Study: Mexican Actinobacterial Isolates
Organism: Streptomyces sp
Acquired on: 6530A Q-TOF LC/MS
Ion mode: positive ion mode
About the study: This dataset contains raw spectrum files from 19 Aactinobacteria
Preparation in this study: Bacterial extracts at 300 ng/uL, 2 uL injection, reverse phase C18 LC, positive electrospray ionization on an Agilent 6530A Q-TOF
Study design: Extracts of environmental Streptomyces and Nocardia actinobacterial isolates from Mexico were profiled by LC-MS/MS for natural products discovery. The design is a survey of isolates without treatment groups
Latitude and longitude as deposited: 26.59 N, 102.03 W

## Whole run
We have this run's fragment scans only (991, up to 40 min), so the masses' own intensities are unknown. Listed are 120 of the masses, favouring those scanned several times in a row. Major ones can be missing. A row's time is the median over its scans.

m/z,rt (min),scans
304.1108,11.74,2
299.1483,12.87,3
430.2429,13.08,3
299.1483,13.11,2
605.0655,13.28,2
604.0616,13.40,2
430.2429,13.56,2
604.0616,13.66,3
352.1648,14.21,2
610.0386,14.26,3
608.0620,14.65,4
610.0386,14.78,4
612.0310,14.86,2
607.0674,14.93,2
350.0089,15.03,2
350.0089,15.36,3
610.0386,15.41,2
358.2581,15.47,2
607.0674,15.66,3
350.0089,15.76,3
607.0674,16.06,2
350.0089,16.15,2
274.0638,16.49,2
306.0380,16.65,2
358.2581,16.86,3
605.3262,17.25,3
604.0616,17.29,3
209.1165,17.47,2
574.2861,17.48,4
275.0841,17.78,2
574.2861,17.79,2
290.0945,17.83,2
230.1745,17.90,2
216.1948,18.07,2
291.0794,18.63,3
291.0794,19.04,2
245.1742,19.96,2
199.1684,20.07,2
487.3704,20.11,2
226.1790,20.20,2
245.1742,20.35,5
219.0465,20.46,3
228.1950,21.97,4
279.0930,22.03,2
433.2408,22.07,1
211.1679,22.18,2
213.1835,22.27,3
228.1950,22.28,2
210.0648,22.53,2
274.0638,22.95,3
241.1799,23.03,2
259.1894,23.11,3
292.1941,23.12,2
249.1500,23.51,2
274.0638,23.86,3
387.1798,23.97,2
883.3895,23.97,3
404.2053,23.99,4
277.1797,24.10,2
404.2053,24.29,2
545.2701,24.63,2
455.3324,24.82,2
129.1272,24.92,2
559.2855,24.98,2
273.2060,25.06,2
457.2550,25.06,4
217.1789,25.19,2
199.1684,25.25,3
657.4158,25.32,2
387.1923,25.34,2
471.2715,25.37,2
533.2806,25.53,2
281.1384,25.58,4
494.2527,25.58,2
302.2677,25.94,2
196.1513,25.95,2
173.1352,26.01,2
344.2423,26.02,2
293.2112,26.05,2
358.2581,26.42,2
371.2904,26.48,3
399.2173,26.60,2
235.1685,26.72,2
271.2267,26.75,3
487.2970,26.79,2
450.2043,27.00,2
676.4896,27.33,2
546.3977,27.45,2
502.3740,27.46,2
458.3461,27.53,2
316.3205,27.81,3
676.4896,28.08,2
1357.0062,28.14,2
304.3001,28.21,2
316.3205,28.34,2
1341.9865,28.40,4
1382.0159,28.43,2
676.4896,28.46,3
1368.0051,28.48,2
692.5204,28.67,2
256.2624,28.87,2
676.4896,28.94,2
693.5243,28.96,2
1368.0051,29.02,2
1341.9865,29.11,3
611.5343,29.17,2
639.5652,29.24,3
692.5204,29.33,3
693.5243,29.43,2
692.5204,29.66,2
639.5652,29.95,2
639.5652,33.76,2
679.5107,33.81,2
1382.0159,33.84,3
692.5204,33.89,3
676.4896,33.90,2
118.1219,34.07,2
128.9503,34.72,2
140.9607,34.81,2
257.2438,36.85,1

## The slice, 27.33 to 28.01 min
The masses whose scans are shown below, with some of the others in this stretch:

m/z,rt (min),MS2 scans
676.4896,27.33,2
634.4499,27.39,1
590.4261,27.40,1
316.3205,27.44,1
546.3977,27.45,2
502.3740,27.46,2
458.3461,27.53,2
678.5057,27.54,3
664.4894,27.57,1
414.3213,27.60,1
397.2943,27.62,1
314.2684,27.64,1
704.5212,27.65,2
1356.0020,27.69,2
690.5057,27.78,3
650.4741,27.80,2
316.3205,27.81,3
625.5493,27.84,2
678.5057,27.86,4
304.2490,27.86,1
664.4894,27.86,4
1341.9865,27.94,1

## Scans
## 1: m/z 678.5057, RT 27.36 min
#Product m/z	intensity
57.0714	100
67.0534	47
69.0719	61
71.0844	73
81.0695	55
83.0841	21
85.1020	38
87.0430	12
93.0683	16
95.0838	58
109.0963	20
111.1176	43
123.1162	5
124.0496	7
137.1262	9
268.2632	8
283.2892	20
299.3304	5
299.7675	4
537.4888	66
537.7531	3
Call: Lipid: PE 31:0 (C36H72NO8P, [M+H]+).
Peaks: 537.4888 C34H65O4+; 299.3304 C20H43O+; 268.2632 C17H34NO+; 123.1162 C9H15+; 111.1176 C8H15+; 95.0838 C7H11+; 93.0683 C7H9+; 87.0430 C4H7O2+; 85.1020 C6H13+; 83.0841 C6H11+; 81.0695 C6H9+; 71.0844 C5H11+; 67.0534 C5H7+; 57.0714 C4H9+

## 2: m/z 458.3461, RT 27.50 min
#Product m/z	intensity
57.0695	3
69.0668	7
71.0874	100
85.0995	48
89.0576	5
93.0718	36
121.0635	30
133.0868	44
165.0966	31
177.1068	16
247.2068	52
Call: Ion formula probably C25H48NO6+. Some main peaks are unassigned, so the spectrum may be mixed.

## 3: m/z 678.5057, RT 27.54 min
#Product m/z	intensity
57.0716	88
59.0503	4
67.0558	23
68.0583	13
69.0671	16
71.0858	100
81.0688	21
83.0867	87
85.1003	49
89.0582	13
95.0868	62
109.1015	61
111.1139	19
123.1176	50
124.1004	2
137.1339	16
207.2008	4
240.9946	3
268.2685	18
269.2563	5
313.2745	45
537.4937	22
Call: Ion formula probably C36H73NO8P+. (p = 0.80).
Peaks: 313.2745 C19H37O3+; 137.1339 C10H17+; 123.1176 C9H15+; 109.1015 C8H13+; 95.0868 C7H11+; 85.1003 C6H13+; 83.0867 C6H11+; 81.0688 C6H9+; 71.0858 C5H11+; 67.0558 C5H7+; 59.0503 C3H7O+; 57.0716 C4H9+

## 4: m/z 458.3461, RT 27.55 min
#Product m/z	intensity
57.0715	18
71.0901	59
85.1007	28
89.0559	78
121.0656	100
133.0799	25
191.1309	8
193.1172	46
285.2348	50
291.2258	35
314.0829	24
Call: Ion formula probably C25H48NO6+. Some main peaks are unassigned, so the spectrum may be mixed.

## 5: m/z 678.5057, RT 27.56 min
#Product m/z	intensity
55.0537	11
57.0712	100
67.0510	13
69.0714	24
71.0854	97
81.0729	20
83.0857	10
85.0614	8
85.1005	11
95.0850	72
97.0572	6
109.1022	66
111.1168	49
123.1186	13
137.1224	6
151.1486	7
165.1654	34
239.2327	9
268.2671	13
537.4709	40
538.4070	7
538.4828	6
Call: Ion C36H73NO8P+, likely [M+H]+ of C36H72NO8P; structure open. (p = 0.92).
Peaks: 538.4828 C33H64NO4+; 165.1654 C12H21+; 151.1486 C11H19+; 111.1168 C8H15+; 109.1022 C8H13+; 95.0850 C7H11+; 85.1005 C6H13+; 83.0857 C6H11+; 71.0854 C5H11+; 69.0714 C5H9+; 57.0712 C4H9+; 55.0537 C4H7+

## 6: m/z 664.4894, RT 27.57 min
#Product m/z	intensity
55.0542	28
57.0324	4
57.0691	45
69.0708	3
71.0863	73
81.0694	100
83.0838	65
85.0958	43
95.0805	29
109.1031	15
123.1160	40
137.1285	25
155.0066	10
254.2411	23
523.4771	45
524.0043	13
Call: [M+H]+ of PE 30:0, C35H70NO8P (rule-based lipid annotation).
Peaks: 523.4771 C33H63O4+; 123.1160 C9H15+; 83.0838 C6H11+; 81.0694 C6H9+; 71.0863 C5H11+; 57.0691 C4H9+; 57.0324 C3H5O+; 55.0542 C4H7+

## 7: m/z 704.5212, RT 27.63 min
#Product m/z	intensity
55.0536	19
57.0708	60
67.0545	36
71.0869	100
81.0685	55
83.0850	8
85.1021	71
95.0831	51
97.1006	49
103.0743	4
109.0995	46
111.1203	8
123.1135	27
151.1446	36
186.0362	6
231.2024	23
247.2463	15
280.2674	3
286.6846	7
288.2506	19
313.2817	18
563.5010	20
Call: Ion C38H75NO8P+, likely [M+H]+ of C38H74NO8P; structure open. (p = 0.93).
Peaks: 563.5010 C36H67O4+; 288.2506 C16H34NO3+; 109.0995 C8H13+; 103.0743 C5H11O2+; 97.1006 C7H13+; 85.1021 C6H13+; 83.0850 C6H11+; 81.0685 C6H9+; 71.0869 C5H11+; 67.0545 C5H7+; 57.0708 C4H9+; 55.0536 C4H7+

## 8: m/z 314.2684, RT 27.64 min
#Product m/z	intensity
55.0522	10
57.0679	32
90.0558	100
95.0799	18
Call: Ion C18H36NO3+, likely [M+H]+ of C18H35NO3; structure open. (p = 0.88).
Peaks: 90.0558 C3H8NO2+; 57.0679 C4H9+
Structure candidates for C18H35NO3 [M+H]+, most likely first: 2-(pentadecanoylamino)propanoic acid, CCCCCCCCCCCCCCC(=O)NC(C)C(=O)O, p=0.28; other, p=0.72

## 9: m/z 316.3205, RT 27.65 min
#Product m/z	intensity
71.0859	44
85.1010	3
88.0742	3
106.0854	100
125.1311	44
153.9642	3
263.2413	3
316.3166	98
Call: Ion formula probably C19H42NO2+. (p = 0.66).
Peaks: 125.1311 C9H17+; 106.0854 C4H12NO2+; 71.0859 C5H11+

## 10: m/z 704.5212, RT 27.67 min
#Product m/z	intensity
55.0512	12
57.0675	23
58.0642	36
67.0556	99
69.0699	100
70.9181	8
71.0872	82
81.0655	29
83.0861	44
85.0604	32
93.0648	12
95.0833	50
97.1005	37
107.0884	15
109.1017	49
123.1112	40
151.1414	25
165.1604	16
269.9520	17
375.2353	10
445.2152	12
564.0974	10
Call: Ion formula probably C38H75NO8P+. (p = 0.80). Class: Glycerophospholipids.
Peaks: 109.1017 C8H13+; 97.1005 C7H13+; 83.0861 C6H11+; 71.0872 C5H11+; 69.0699 C5H9+; 67.0556 C5H7+; 58.0642 C3H8N+

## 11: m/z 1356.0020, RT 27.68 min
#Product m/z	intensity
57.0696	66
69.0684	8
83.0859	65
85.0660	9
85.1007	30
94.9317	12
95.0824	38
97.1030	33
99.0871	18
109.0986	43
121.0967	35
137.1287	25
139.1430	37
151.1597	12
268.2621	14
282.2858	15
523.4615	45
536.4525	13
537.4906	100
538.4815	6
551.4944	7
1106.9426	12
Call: Ion formula probably C72H145N2O16P2+. Another ion of the same compound would help confirm this. Some main peaks are unassigned, so the spectrum may be mixed.

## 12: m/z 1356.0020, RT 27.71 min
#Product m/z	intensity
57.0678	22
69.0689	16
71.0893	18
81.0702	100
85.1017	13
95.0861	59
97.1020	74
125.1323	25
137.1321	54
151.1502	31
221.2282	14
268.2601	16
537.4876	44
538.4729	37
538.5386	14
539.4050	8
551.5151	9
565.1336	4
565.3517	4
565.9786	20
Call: Likely the lipid PE 31:0 (C36H72NO8P, [2M+H]+). Another ion of the same compound would help confirm this. (p = 0.87).
Peaks: 268.2601 C17H34NO+; 221.2282 C16H29+; 137.1321 C10H17+; 125.1323 C9H17+; 97.1020 C7H13+; 95.0861 C7H11+; 85.1017 C6H13+; 81.0702 C6H9+; 69.0689 C5H9+

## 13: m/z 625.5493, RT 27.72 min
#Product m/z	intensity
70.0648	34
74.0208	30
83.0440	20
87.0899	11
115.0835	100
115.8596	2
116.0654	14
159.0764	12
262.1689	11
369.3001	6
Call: Ion formula probably C37H73N2O5+. This scan alone may not settle the call.

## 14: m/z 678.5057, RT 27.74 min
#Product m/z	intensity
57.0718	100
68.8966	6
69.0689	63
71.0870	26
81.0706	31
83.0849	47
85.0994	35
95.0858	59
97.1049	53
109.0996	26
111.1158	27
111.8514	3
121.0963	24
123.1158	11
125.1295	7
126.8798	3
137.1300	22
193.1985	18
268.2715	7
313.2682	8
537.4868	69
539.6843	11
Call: Lipid: PE 31:0 (C36H72NO8P, [M+H]+).
Peaks: 537.4868 C34H65O4+; 123.1158 C9H15+; 111.1158 C8H15+; 109.0996 C8H13+; 95.0858 C7H11+; 85.0994 C6H13+; 83.0849 C6H11+; 81.0706 C6H9+; 71.0870 C5H11+; 69.0689 C5H9+

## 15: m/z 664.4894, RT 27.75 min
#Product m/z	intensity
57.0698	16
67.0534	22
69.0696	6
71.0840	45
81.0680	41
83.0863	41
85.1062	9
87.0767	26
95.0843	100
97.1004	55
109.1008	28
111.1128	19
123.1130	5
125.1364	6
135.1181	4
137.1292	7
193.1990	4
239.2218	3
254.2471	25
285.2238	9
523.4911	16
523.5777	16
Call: Lipid PE 30:0 (C35H70NO8P, [M+H]+); chains and positions are not fixed. (p = 0.91).
Peaks: 285.2238 C20H29O+; 254.2471 C16H32NO+; 135.1181 C10H15+; 109.1008 C8H13+; 97.1004 C7H13+; 95.0843 C7H11+; 83.0863 C6H11+; 81.0680 C6H9+; 71.0840 C5H11+; 69.0696 C5H9+; 67.0534 C5H7+; 57.0698 C4H9+

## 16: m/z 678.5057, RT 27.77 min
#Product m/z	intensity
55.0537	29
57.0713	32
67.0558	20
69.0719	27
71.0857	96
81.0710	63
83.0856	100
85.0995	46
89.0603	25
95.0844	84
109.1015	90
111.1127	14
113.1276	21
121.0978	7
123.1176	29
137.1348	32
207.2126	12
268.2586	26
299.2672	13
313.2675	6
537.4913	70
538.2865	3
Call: PE 31:0, C36H72NO8P, [M+H]+; phosphatidylethanolamine by its class-specific fragments.
Peaks: 537.4913 C34H65O4+; 207.2126 C15H27+; 123.1176 C9H15+; 109.1015 C8H13+; 95.0844 C7H11+; 85.0995 C6H13+; 83.0856 C6H11+; 81.0710 C6H9+; 71.0857 C5H11+; 67.0558 C5H7+; 57.0713 C4H9+; 55.0537 C4H7+

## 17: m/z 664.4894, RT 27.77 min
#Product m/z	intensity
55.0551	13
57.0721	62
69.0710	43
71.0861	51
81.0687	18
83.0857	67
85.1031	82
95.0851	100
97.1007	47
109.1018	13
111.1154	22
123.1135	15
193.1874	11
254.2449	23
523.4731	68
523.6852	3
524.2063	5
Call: Level 3: PE 30:0 | C35H70NO8P | [M+H]+.
Peaks: 523.4731 C33H63O4+; 254.2449 C16H32NO+; 111.1154 C8H15+; 109.1018 C8H13+; 97.1007 C7H13+; 95.0851 C7H11+; 83.0857 C6H11+; 81.0687 C6H9+; 71.0861 C5H11+; 69.0710 C5H9+; 55.0551 C4H7+

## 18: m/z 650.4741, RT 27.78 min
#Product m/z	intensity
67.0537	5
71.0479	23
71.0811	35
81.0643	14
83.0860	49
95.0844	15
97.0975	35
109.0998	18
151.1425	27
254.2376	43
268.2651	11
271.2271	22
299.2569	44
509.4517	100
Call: Fragments are those of a phosphatidylethanolamine. Mass fits PE 29:0, C34H68NO8P, as [M+H]+.
Peaks: 509.4517 C32H61O4+; 299.2569 C18H35O3+; 271.2271 C16H31O3+; 268.2651 C17H34NO+; 109.0998 C8H13+; 95.0844 C7H11+; 83.0860 C6H11+; 71.0479 C4H7O+; 67.0537 C5H7+

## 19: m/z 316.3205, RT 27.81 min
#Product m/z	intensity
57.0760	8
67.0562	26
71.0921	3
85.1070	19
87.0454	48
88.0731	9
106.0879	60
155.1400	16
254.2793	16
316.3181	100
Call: Ion formula C19H42NO2+; adduct and structure open. This scan alone may not settle the call. (p = 0.96).
Peaks: 316.3181 precursor; 106.0879 C4H12NO2+; 87.0454 C4H7O2+

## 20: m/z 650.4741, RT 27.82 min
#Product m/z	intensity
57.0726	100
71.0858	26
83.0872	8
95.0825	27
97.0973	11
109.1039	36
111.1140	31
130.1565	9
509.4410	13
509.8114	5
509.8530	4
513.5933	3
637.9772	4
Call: Ion formula probably C34H69NO8P+. This scan alone may not settle the call. Some main peaks are unassigned, so the spectrum may be mixed.

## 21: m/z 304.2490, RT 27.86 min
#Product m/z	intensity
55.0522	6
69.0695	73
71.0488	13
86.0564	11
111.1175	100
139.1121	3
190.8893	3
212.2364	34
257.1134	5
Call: Ion formula C16H34NO4+; adduct and structure open. (p = 1.00).
Peaks: 212.2364 C14H30N+ (loss of C2H4O4); 111.1175 C8H15+; 71.0488 C4H7O+; 69.0695 C5H9+

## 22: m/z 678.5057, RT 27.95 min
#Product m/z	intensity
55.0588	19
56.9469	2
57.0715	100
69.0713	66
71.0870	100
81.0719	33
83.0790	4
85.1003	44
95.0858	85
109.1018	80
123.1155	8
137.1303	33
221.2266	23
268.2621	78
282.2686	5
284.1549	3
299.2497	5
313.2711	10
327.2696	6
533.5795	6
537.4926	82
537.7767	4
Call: Level 3: PE 31:0 | C36H72NO8P | [M+H]+.
Peaks: 537.4926 C34H65O4+; 327.2696 C23H35O+; 313.2711 C19H37O3+; 268.2621 C17H34NO+; 221.2266 C16H29+; 123.1155 C9H15+; 109.1018 C8H13+; 95.0858 C7H11+; 85.1003 C6H13+; 71.0870 C5H11+; 69.0713 C5H9+; 57.0715 C4H9+

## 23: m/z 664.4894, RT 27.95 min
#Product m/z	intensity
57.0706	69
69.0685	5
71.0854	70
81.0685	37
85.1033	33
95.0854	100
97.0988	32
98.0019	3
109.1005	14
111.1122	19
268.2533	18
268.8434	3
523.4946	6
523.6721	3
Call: Ion formula C35H71NO8P+; adduct and structure open. (p = 0.99). Class: Glycerophospholipids.
Peaks: 109.1005 C8H13+; 95.0854 C7H11+; 81.0685 C6H9+; 71.0854 C5H11+; 69.0685 C5H9+; 57.0706 C4H9+

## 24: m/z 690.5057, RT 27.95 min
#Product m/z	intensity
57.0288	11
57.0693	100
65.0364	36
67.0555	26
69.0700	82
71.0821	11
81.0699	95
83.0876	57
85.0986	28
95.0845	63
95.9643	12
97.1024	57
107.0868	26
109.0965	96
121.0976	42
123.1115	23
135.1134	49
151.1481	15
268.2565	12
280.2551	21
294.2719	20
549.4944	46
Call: phosphatidylethanolamine; PE 32:1; C37H72NO8P; [M+H]+. Sum composition; the individual chains are not resolved.
Peaks: 549.4944 C32H70O4P+; 151.1481 C11H19+; 107.0868 C8H11+; 97.1024 C7H13+; 95.0845 C7H11+; 81.0699 C6H9+; 69.0700 C5H9+; 67.0555 C5H7+; 57.0693 C4H9+

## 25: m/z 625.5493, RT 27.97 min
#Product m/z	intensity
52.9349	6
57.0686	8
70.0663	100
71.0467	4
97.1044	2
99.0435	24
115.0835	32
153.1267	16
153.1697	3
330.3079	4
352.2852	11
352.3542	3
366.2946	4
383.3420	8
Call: Ion C37H73N2O5+, likely [M+H]+ of C37H72N2O5; structure open. (p = 0.74).
Peaks: 352.2852 C21H38NO3+; 153.1267 C10H17O+; 99.0435 C5H7O2+; 70.0663 C4H8N+; 57.0686 C4H9+
Structure candidates for C37H72N2O5 [M+H]+, most likely first: 5-amino-2-(9-decanoyloxydocosanoylamino)pentanoic acid, CCCCCCCCCCCCCC(CCCCCCCC(=O)NC(CCCN)C(=O)O)OC(=O)CCCCCCCCC, p=0.09; 5-amino-2-(9-undecanoyloxyhenicosanoylamino)pentanoic acid, CCCCCCCCCCCCC(CCCCCCCC(=O)NC(CCCN)C(=O)O)OC(=O)CCCCCCCCCC, p=0.06; 5-amino-2-(7-docosanoyloxydecanoylamino)pentanoic acid, CCCCCCCCCCCCCCCCCCCCCC(=O)OC(CCC)CCCCCC(=O)NC(CCCN)C(=O)O, p=0.06; 5-amino-2-(9-dodecanoyloxyicosanoylamino)pentanoic acid, CCCCCCCCCCCC(=O)OC(CCCCCCCCCCC)CCCCCCCC(=O)NC(CCCN)C(=O)O, p=0.05; CCCCCCCCCCCCCCCC(=O)OC(CCCCCCCCCCCCC)CC(=O)NC(CCCN)C(=O)O, p=0.04; other, p=0.70

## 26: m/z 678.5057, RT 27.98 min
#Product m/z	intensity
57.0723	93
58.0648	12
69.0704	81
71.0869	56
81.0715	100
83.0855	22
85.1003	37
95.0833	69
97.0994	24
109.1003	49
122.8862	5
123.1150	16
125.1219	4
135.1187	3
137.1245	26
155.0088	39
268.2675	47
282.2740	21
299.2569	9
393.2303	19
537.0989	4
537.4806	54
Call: Fragments are those of a phosphatidylethanolamine. Mass fits PE 31:0, C36H72NO8P, as [M+H]+. Only the total of carbons and double bonds is known.
Peaks: 299.2569 C18H35O3+; 155.0088 C3H8O5P+; 123.1150 C9H15+; 109.1003 C8H13+; 97.0994 C7H13+; 85.1003 C6H13+; 83.0855 C6H11+; 81.0715 C6H9+; 71.0869 C5H11+; 69.0704 C5H9+; 58.0648 C3H8N+

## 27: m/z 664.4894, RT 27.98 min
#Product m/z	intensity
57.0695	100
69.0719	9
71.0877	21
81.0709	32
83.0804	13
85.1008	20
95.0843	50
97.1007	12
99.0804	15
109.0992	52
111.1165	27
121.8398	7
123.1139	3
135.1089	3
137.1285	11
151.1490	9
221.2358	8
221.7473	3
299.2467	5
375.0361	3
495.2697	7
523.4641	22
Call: Ion formula C35H71NO8P+; adduct and structure open. (p = 0.92). Class: Glycerophospholipids. This scan alone may not settle the call.
Peaks: 151.1490 C11H19+; 111.1165 C8H15+; 109.0992 C8H13+; 99.0804 C6H11O+; 97.1007 C7H13+; 95.0843 C7H11+; 85.1008 C6H13+; 81.0709 C6H9+; 57.0695 C4H9+

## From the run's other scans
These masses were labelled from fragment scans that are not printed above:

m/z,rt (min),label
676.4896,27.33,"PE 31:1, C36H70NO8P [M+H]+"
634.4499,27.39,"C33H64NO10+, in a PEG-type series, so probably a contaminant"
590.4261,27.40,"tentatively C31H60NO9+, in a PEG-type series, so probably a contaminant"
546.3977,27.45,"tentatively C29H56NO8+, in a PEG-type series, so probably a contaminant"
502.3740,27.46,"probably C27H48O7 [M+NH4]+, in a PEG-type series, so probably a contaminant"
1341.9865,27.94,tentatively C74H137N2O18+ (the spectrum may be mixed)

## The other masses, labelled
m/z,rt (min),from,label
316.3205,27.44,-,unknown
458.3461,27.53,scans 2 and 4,"tentatively C25H48NO6+ (the spectrum may be mixed), in a PEG-type series, so probably a contaminant"
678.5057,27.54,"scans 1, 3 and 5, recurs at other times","PE 31:0, C36H72NO8P [M+H]+ (perhaps background, or a peak's tail)"
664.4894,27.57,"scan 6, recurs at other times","PE 30:0, C35H70NO8P [M+H]+ (perhaps background, or a peak's tail)"
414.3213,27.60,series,"probably a PEG-type polymer or detergent, one of a series with steps of C2H4O"
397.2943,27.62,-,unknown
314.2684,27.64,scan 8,probably C18H35NO3 [M+H]+
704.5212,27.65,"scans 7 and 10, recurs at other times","probably C38H74NO8P [M+H]+ (perhaps background, or a peak's tail)"
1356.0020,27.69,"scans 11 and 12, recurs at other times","likely PE 31:0, C36H72NO8P [2M+H]+ (perhaps background, or a peak's tail)"
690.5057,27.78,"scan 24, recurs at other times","PE 32:1, C37H72NO8P [M+H]+ (perhaps background, or a peak's tail)"
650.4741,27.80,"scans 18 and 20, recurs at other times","PE 29:0, C34H68NO8P [M+H]+ (perhaps background, or a peak's tail)"
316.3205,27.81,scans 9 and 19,tentatively C19H42NO2+
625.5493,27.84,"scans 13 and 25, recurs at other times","probably C37H72N2O5 [M+H]+ (perhaps background, or a peak's tail)"
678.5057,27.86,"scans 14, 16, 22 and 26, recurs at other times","PE 31:0, C36H72NO8P [M+H]+ (perhaps background, or a peak's tail)"
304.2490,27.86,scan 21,C16H34NO4+
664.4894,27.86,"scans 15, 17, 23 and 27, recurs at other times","PE 30:0, C35H70NO8P [M+H]+ (perhaps background, or a peak's tail)"